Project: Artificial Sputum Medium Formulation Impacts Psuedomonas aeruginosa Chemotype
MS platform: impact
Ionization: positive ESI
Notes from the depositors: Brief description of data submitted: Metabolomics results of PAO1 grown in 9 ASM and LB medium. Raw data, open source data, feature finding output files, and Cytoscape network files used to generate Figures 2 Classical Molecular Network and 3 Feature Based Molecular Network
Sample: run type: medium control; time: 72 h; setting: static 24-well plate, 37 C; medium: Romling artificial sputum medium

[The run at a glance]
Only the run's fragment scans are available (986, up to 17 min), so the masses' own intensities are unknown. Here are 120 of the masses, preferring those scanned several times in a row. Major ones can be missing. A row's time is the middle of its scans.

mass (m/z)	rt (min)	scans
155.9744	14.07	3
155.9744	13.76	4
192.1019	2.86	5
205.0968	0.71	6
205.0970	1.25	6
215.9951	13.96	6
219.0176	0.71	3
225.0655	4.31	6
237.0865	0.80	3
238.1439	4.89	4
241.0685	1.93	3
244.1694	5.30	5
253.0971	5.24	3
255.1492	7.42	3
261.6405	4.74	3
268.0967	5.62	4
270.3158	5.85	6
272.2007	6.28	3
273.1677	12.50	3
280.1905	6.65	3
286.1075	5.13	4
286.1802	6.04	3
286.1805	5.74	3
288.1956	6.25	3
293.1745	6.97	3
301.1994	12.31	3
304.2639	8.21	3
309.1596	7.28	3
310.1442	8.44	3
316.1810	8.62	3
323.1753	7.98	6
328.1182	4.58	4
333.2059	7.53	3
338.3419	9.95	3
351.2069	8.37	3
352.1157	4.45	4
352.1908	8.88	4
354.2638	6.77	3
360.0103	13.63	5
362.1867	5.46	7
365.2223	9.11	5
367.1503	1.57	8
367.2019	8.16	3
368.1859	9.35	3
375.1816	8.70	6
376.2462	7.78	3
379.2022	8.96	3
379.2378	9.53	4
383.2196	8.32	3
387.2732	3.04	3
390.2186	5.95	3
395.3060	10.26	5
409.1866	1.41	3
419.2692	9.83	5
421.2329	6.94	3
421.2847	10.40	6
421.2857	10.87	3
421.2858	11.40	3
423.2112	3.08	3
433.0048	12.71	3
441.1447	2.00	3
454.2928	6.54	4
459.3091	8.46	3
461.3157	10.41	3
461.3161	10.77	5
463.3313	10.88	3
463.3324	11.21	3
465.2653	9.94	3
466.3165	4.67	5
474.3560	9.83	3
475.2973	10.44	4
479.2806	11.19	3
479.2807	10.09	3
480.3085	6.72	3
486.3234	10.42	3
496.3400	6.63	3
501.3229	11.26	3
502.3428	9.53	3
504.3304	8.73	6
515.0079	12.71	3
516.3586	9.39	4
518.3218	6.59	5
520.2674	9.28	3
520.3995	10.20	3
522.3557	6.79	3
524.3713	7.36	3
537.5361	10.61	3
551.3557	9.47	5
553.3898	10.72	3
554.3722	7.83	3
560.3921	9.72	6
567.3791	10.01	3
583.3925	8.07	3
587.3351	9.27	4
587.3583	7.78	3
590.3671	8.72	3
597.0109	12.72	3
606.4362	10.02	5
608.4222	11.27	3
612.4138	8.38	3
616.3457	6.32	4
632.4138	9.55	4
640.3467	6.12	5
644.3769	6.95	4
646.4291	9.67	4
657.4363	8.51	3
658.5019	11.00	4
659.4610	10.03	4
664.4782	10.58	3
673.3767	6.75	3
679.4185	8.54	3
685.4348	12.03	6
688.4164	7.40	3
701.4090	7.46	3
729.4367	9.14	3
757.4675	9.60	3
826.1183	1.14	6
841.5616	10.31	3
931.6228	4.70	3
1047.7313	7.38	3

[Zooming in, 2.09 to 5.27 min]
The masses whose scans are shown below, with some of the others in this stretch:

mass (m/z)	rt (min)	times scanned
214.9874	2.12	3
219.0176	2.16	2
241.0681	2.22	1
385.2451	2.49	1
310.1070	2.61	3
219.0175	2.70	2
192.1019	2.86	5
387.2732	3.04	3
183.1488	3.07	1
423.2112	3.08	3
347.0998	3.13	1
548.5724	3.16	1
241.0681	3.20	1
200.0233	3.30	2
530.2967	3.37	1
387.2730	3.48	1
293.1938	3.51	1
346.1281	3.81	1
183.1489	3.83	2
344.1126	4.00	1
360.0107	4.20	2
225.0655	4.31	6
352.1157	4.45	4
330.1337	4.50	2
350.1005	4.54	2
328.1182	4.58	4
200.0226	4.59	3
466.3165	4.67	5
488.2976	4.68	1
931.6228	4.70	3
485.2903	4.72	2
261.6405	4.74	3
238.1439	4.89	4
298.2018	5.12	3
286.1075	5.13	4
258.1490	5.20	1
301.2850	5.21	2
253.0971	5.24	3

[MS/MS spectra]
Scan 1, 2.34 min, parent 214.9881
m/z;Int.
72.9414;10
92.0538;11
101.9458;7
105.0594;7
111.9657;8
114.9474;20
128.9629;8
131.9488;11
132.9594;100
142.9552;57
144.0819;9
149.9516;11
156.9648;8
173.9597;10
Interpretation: Reads as inorganic or metal-containing ion.

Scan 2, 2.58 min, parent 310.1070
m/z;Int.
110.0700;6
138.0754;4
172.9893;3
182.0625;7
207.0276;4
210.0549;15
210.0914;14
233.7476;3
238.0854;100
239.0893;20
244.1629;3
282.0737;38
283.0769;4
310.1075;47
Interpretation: Best ion formula, uncertain: C18H16NO4+. A better scan would help confirm this.

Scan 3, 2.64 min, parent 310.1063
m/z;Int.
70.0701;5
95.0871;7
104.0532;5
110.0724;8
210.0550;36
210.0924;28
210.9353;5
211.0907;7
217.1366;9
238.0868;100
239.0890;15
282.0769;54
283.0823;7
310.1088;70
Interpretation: Ion C18H16NO4+, likely [M+H]+ of C18H15NO4; structure open. A better scan would help confirm this.
Peak assignments:
  m/z 210.0550 C13H8NO2+
  m/z 210.0924 C14H12NO+
  m/z 238.0868 C15H12NO2+ (loss of C3H4O2)
  m/z 282.0769 C16H12NO4+ (loss of C2H4)
  m/z 310.1088 C18H16NO4+ precursor

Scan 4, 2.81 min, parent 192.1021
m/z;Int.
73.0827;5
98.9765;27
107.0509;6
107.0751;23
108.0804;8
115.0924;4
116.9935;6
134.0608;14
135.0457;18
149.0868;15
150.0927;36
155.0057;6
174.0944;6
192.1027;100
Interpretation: Ion formula C11H14NO2+; adduct and structure open.

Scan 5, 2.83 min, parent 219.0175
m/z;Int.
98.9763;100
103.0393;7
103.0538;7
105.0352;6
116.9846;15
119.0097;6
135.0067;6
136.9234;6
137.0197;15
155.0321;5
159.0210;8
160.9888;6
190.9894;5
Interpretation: Reads as inorganic or metal-containing ion. A better scan would help confirm this.

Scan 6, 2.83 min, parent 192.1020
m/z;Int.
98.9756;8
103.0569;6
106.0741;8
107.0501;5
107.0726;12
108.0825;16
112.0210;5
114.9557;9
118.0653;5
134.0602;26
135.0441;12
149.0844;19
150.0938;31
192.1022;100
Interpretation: Ion formula C11H14NO2+; adduct and structure open. A better scan would help confirm this.

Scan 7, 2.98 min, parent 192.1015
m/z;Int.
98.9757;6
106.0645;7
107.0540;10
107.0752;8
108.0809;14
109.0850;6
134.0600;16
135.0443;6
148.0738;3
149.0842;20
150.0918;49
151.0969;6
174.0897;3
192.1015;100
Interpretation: Ion formula C11H14NO2+; adduct and structure open. A better scan would help confirm this.
Peak assignments:
  m/z 106.0645 C7H8N+ (loss of C4H6O2)
  m/z 108.0809 C7H10N+ (loss of C4H4O2)
  m/z 134.0600 C8H8NO+ (loss of C3H6O)
  m/z 135.0443 C8H7O2+ (loss of C3H7N)
  m/z 149.0842 C9H11NO+•
  m/z 150.0918 C9H12NO+ (loss of C2H2O)
  m/z 192.1015 C11H14NO2+ precursor

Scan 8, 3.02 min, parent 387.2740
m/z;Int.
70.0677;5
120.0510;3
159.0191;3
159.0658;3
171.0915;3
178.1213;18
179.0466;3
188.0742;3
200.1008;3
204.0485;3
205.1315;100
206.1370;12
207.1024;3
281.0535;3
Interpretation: Best ion formula, uncertain: C20H36N4NaO2+.
Peak assignments:
  m/z 178.1213 C9H17NNaO+
  m/z 205.1315 C10H18N2NaO+

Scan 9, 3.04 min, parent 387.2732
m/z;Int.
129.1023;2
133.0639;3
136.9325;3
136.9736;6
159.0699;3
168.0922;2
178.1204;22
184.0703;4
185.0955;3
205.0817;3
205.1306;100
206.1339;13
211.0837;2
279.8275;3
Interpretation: Best ion formula, uncertain: C20H36N4NaO2+. A better scan would help confirm this.

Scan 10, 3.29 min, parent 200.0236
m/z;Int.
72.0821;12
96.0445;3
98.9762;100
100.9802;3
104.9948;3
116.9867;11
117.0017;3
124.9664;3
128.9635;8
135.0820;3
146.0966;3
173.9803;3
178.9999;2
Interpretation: Reads as inorganic or metal-containing ion.

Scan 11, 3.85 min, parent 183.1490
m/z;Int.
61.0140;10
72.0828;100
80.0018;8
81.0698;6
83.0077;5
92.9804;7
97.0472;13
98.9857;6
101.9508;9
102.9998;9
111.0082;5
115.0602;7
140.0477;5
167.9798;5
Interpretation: Ion formula C10H19N2O+; adduct and structure open. A better scan would help confirm this. Some main peaks are unassigned, so the spectrum may be mixed.

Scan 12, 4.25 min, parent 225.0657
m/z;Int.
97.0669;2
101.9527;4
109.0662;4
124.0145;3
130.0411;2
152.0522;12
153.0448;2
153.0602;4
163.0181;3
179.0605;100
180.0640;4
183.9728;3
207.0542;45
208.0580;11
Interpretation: [M+H]+ of C13H8N2O2, probably phenazine-1-carboxylic acid, O=C(O)c1cccc2nc3ccccc3nc12. A better scan would help confirm this.
Possible structures for C13H8N2O2 [M+H]+ (probability):
  phenazine-1-carboxylic acid, O=C(O)c1cccc2nc3ccccc3nc12: 87%
  none of these: 13%
Peak assignments:
  m/z 179.0605 C12H7N2+ (loss of CH2O2)

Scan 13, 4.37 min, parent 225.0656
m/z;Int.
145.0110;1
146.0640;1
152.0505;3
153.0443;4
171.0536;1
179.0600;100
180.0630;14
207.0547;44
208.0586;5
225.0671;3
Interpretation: Best structure, with high confidence: phenazine-1-carboxylic acid, O=C(O)c1cccc2nc3ccccc3nc12 (C13H8N2O2, [M+H]+). A better scan would help confirm this.
Possible structures for C13H8N2O2 [M+H]+ (probability):
  phenazine-1-carboxylic acid, O=C(O)c1cccc2nc3ccccc3nc12: 93%
  none of these: 7%
Peak assignments:
  m/z 179.0600 C12H7N2+ (loss of CH2O2)
  m/z 225.0671 C13H9N2O2+ precursor

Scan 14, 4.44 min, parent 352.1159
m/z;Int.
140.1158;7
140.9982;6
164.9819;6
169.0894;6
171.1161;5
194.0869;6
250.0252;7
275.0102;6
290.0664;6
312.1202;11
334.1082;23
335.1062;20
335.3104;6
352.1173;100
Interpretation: Best ion formula, uncertain: C20H18NO5+. A better scan would help confirm this.

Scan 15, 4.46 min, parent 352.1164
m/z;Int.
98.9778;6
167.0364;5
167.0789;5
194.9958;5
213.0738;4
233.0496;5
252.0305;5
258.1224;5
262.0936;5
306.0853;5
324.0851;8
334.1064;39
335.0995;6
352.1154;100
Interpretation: Ion formula C18H19NNaO5+; adduct and structure open. A better scan would help confirm this.
Peak assignments:
  m/z 213.0738 C8H14NaO5+
  m/z 324.0851 C16H15NNaO5+ (loss of C2H4)
  m/z 334.1064 C18H17NNaO4+ (loss of H2O)
  m/z 352.1154 C18H19NNaO5+ precursor

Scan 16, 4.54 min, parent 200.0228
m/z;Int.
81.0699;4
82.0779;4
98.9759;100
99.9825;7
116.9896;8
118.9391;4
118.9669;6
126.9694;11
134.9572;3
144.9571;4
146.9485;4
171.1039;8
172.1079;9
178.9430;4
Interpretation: Reads as inorganic or metal-containing ion.

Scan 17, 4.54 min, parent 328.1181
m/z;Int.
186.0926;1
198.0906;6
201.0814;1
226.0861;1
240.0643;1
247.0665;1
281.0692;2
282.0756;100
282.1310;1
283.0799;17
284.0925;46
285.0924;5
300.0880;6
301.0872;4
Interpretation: Ion C18H18NO5+, likely [M+H]+ of C18H17NO5; structure open.

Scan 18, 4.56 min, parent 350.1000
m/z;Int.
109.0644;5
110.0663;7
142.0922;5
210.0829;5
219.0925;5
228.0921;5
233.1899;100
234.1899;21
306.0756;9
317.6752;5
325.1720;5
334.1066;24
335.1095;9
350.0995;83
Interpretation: Appears at about the same time as scan 17, and together they fit one molecule, C18H17NO5, as [M+H]+ there and [M+Na]+ here. The ion is then C18H17NNaO5+.

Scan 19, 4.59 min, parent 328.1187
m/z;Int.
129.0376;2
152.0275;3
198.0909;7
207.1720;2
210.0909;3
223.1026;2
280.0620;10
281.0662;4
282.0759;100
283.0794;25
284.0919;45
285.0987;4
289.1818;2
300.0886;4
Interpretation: Best ion formula, uncertain: C18H18NO5+. A better scan would help confirm this.
Peak assignments:
  m/z 280.0620 C16H10NO4+
  m/z 282.0759 C16H12NO4+ (loss of C2H6O)
  m/z 284.0919 C16H14NO4+ (loss of C2H4O)
  m/z 300.0886 C16H14NO5+ (loss of C2H4)

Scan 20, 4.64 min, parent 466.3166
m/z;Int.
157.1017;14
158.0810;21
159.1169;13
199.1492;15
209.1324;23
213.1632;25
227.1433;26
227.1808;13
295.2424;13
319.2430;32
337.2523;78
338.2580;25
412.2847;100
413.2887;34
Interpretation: [M+H]+ of C26H43NO6, probably glycocholic acid, CC(CCC(=O)NCC(=O)O)C1CCC2C3C(O)CC4CC(O)CCC4(C)C3CC(O)C12C. Class: Steroids and steroid derivatives.
Possible structures for C26H43NO6 [M+H]+ (probability):
  glycocholic acid, CC(CCC(=O)NCC(=O)O)C1CCC2C3C(O)CC4CC(O)CCC4(C)C3CC(O)C12C: 89%
  none of these: 11%
Peak assignments:
  m/z 157.1017 C12H13+
  m/z 158.0810 C7H12NO3+ (piece *C(C)CCC(=O)NCC(=O)O)
  m/z 159.1169 C12H15+
  m/z 199.1492 C15H19+
  m/z 209.1324 C16H17+
  m/z 227.1433 C16H19O+
  m/z 227.1808 C17H23+
  m/z 319.2430 C24H31+
  m/z 337.2523 C24H33O+
  m/z 412.2847 C26H38NO3+ (loss of 3 H2O)

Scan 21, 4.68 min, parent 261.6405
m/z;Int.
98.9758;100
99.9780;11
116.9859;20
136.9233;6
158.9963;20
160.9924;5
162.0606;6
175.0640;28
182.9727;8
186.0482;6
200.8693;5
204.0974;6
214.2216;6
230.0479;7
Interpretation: Reads as inorganic or metal-containing ion.

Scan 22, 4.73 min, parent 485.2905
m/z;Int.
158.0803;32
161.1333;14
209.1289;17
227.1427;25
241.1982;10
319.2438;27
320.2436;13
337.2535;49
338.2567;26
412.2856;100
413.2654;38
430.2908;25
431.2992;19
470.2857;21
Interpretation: Small ions: 161.1333 C12H17+.

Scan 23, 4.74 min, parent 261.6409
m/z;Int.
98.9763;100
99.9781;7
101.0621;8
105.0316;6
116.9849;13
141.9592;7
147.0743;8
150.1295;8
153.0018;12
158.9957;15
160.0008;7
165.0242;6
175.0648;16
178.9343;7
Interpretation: Reads as inorganic or metal-containing ion. A better scan would help confirm this.

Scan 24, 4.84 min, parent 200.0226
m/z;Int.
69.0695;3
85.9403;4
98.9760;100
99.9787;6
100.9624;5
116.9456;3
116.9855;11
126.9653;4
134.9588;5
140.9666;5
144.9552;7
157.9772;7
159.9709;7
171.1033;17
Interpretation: Reads as inorganic or metal-containing ion.

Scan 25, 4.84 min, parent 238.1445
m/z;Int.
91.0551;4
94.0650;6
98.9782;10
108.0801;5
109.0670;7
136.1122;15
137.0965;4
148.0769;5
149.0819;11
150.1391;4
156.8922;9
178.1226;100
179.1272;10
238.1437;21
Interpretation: Ion C13H20NO3+, likely [M+H]+ of C13H19NO3; structure open. A better scan would help confirm this.
Peak assignments:
  m/z 91.0551 C7H7+
  m/z 94.0650 C6H8N+
  m/z 108.0801 C7H10N+
  m/z 136.1122 C9H14N+
  m/z 137.0965 C9H13O+
  m/z 148.0769 C9H10NO+ (loss of C4H10O2)
  m/z 178.1226 C11H16NO+ (loss of C2H4O2)
  m/z 238.1437 C13H20NO3+ precursor

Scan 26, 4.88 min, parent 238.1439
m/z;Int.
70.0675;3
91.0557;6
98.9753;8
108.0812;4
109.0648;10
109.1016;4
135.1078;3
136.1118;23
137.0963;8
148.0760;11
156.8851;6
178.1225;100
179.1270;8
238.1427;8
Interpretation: Ion C13H20NO3+, likely [M+H]+ of C13H19NO3; structure open.
Peak assignments:
  m/z 108.0812 C7H10N+
  m/z 109.0648 C7H9O+
  m/z 109.1016 C8H13+
  m/z 136.1118 C9H14N+
  m/z 137.0963 C9H13O+
  m/z 148.0760 C9H10NO+ (loss of C4H10O2)
  m/z 178.1225 C11H16NO+ (loss of C2H4O2)
  m/z 238.1427 C13H20NO3+ precursor

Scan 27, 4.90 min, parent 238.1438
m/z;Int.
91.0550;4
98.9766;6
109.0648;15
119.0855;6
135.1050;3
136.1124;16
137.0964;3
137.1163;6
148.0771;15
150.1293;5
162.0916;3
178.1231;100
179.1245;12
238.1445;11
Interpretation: Ion C13H20NO3+, likely [M+H]+ of C13H19NO3; structure open.
Peak assignments:
  m/z 91.0550 C7H7+
  m/z 109.0648 C7H9O+
  m/z 119.0855 C9H11+
  m/z 136.1124 C9H14N+
  m/z 148.0771 C9H10NO+ (loss of C4H10O2)
  m/z 178.1231 C11H16NO+ (loss of C2H4O2)
  m/z 238.1445 C13H20NO3+ precursor

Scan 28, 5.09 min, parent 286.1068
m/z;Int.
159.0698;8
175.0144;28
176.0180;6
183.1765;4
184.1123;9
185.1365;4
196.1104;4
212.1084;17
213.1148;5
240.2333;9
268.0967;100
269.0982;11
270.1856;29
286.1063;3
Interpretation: [M+H]+ of C16H15NO4, probably Coumarin 343, O=C(O)c1cc2cc3c4c(c2oc1=O)CCCN4CCC3.
Possible structures for C16H15NO4 [M+H]+ (probability):
  Coumarin 343, O=C(O)c1cc2cc3c4c(c2oc1=O)CCCN4CCC3: 70%
  none of these: 30%
Peak assignments:
  m/z 184.1123 C13H14N+
  m/z 212.1084 C14H14NO+ (loss of C2H2O3)
  m/z 268.0967 C16H14NO3+ (loss of H2O)
  m/z 286.1063 C16H16NO4+ precursor

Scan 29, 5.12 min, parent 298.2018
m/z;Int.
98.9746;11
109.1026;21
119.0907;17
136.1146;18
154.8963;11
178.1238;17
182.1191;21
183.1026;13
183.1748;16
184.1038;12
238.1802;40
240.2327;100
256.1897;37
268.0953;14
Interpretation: Best ion formula, uncertain: C16H28NO4+. Some main peaks are unassigned, so the spectrum may be mixed.

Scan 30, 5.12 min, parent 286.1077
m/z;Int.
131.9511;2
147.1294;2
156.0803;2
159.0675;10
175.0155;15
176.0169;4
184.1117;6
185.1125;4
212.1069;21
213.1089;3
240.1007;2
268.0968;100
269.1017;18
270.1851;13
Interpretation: Ion C16H16NO4+, likely [M+H]+ of C16H15NO4; structure open. A better scan would help confirm this.
Possible structures for C16H15NO4 [M+H]+ (probability):
  Coumarin 343, O=C(O)c1cc2cc3c4c(c2oc1=O)CCCN4CCC3: 37%
  none of these: 63%
Peak assignments:
  m/z 184.1117 C13H14N+
  m/z 212.1069 C14H14NO+ (loss of C2H2O3)
  m/z 268.0968 C16H14NO3+ (loss of H2O)

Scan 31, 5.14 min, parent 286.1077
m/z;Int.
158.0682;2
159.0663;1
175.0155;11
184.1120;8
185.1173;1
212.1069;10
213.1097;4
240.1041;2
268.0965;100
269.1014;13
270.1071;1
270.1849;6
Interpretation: [M+H]+ of C16H15NO4, probably Coumarin 343, O=C(O)c1cc2cc3c4c(c2oc1=O)CCCN4CCC3.
Possible structures for C16H15NO4 [M+H]+ (probability):
  Coumarin 343, O=C(O)c1cc2cc3c4c(c2oc1=O)CCCN4CCC3: 82%
  none of these: 18%
Peak assignments:
  m/z 184.1120 C13H14N+
  m/z 212.1069 C14H14NO+ (loss of C2H2O3)
  m/z 268.0965 C16H14NO3+ (loss of H2O)

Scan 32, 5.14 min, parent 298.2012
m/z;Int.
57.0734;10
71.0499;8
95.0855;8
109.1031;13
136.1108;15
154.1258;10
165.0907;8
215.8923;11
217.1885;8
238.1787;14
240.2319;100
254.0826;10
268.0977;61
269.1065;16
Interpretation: Best ion formula, uncertain: C16H28NO4+. Some main peaks are unassigned, so the spectrum may be mixed.

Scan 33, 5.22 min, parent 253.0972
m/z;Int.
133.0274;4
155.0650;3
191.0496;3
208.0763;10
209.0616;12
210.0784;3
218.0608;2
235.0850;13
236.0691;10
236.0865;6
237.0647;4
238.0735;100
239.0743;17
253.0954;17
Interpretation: Tentative formulas, best first: C15H13N2O2+ 0.94. If right, neutral C15H12N2O2, [M+H]+. Precursor loses CH3NO to 208.0763.

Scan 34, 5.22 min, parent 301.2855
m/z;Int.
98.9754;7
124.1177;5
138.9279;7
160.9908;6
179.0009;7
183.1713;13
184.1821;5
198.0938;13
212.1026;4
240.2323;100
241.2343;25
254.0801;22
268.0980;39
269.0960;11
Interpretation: [M+H]+ of C17H36N2O2; a weak lead is lauramidopropyl dimethylamine oxide, CCCCCCCCCCCC(=O)NCCC[N+](C)(C)[O-] or something close to it. Some main peaks are unassigned, so the spectrum may be mixed.

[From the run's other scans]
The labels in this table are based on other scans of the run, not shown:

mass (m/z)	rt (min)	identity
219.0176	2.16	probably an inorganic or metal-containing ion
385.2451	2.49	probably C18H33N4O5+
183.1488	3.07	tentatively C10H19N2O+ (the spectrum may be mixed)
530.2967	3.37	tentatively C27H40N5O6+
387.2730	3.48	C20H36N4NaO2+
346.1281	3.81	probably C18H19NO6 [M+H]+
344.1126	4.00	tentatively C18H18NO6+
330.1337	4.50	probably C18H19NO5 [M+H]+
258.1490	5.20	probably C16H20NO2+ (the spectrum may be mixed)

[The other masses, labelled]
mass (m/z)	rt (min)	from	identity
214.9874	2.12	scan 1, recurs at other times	probably an inorganic or metal-containing ion (perhaps background, or a peak's tail)
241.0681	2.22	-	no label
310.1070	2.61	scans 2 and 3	probably C18H15NO4 [M+H]+
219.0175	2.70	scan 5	probably an inorganic or metal-containing ion
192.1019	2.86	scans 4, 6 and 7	probably C11H14NO2+
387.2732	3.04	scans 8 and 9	tentatively C20H36N4NaO2+
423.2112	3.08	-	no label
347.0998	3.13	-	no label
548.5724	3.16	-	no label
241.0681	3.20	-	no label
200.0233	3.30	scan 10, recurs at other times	probably an inorganic or metal-containing ion (perhaps background, or a peak's tail)
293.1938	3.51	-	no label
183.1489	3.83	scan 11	probably C10H19N2O+ (the spectrum may be mixed)
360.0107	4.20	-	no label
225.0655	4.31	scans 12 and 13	likely phenazine-1-carboxylic acid, C13H8N2O2 [M+H]+
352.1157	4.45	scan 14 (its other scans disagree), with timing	tentatively C20H18NO5+, though it may just be [M+Na]+ of the molecule that gives 330.1337 (C18H19NO5)
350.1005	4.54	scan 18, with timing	probably [M+Na]+ of the molecule that gives 328.1182 (C18H17NO5)
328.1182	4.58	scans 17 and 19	probably C18H17NO5 [M+H]+
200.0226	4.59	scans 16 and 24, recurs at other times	probably an inorganic or metal-containing ion (perhaps background, or a peak's tail)
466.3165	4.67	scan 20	likely glycocholic acid, C26H43NO6 [M+H]+
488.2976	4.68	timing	probably [M+Na]+ of the molecule that gives 466.3165 (likely glycocholic acid)
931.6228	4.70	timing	probably [2M+H]+ of the molecule that gives 466.3165 (likely glycocholic acid)
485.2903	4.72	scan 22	no label
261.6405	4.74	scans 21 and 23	probably an inorganic or metal-containing ion
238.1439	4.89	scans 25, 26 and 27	probably C13H19NO3 [M+H]+
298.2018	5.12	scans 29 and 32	tentatively C16H28NO4+ (the spectrum may be mixed)
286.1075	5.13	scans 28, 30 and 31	likely Coumarin 343, C16H15NO4 [M+H]+, usually a lab contaminant
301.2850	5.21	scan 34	tentatively lauramidopropyl dimethylamine oxide or an isomer, C17H36N2O2 [M+H]+ (the spectrum may be mixed), usually a lab contaminant
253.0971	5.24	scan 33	no label

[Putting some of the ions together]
- At 4.58 min, 2 masses probably come from one molecule, C18H17NO5: 328.1182 [M+H]+ and 350.1005 [M+Na]+.
- At 4.67 min, 3 masses probably come from one molecule, likely glycocholic acid (C26H43NO6): 466.3165 [M+H]+, 488.2976 [M+Na]+ and 931.6228 [2M+H]+.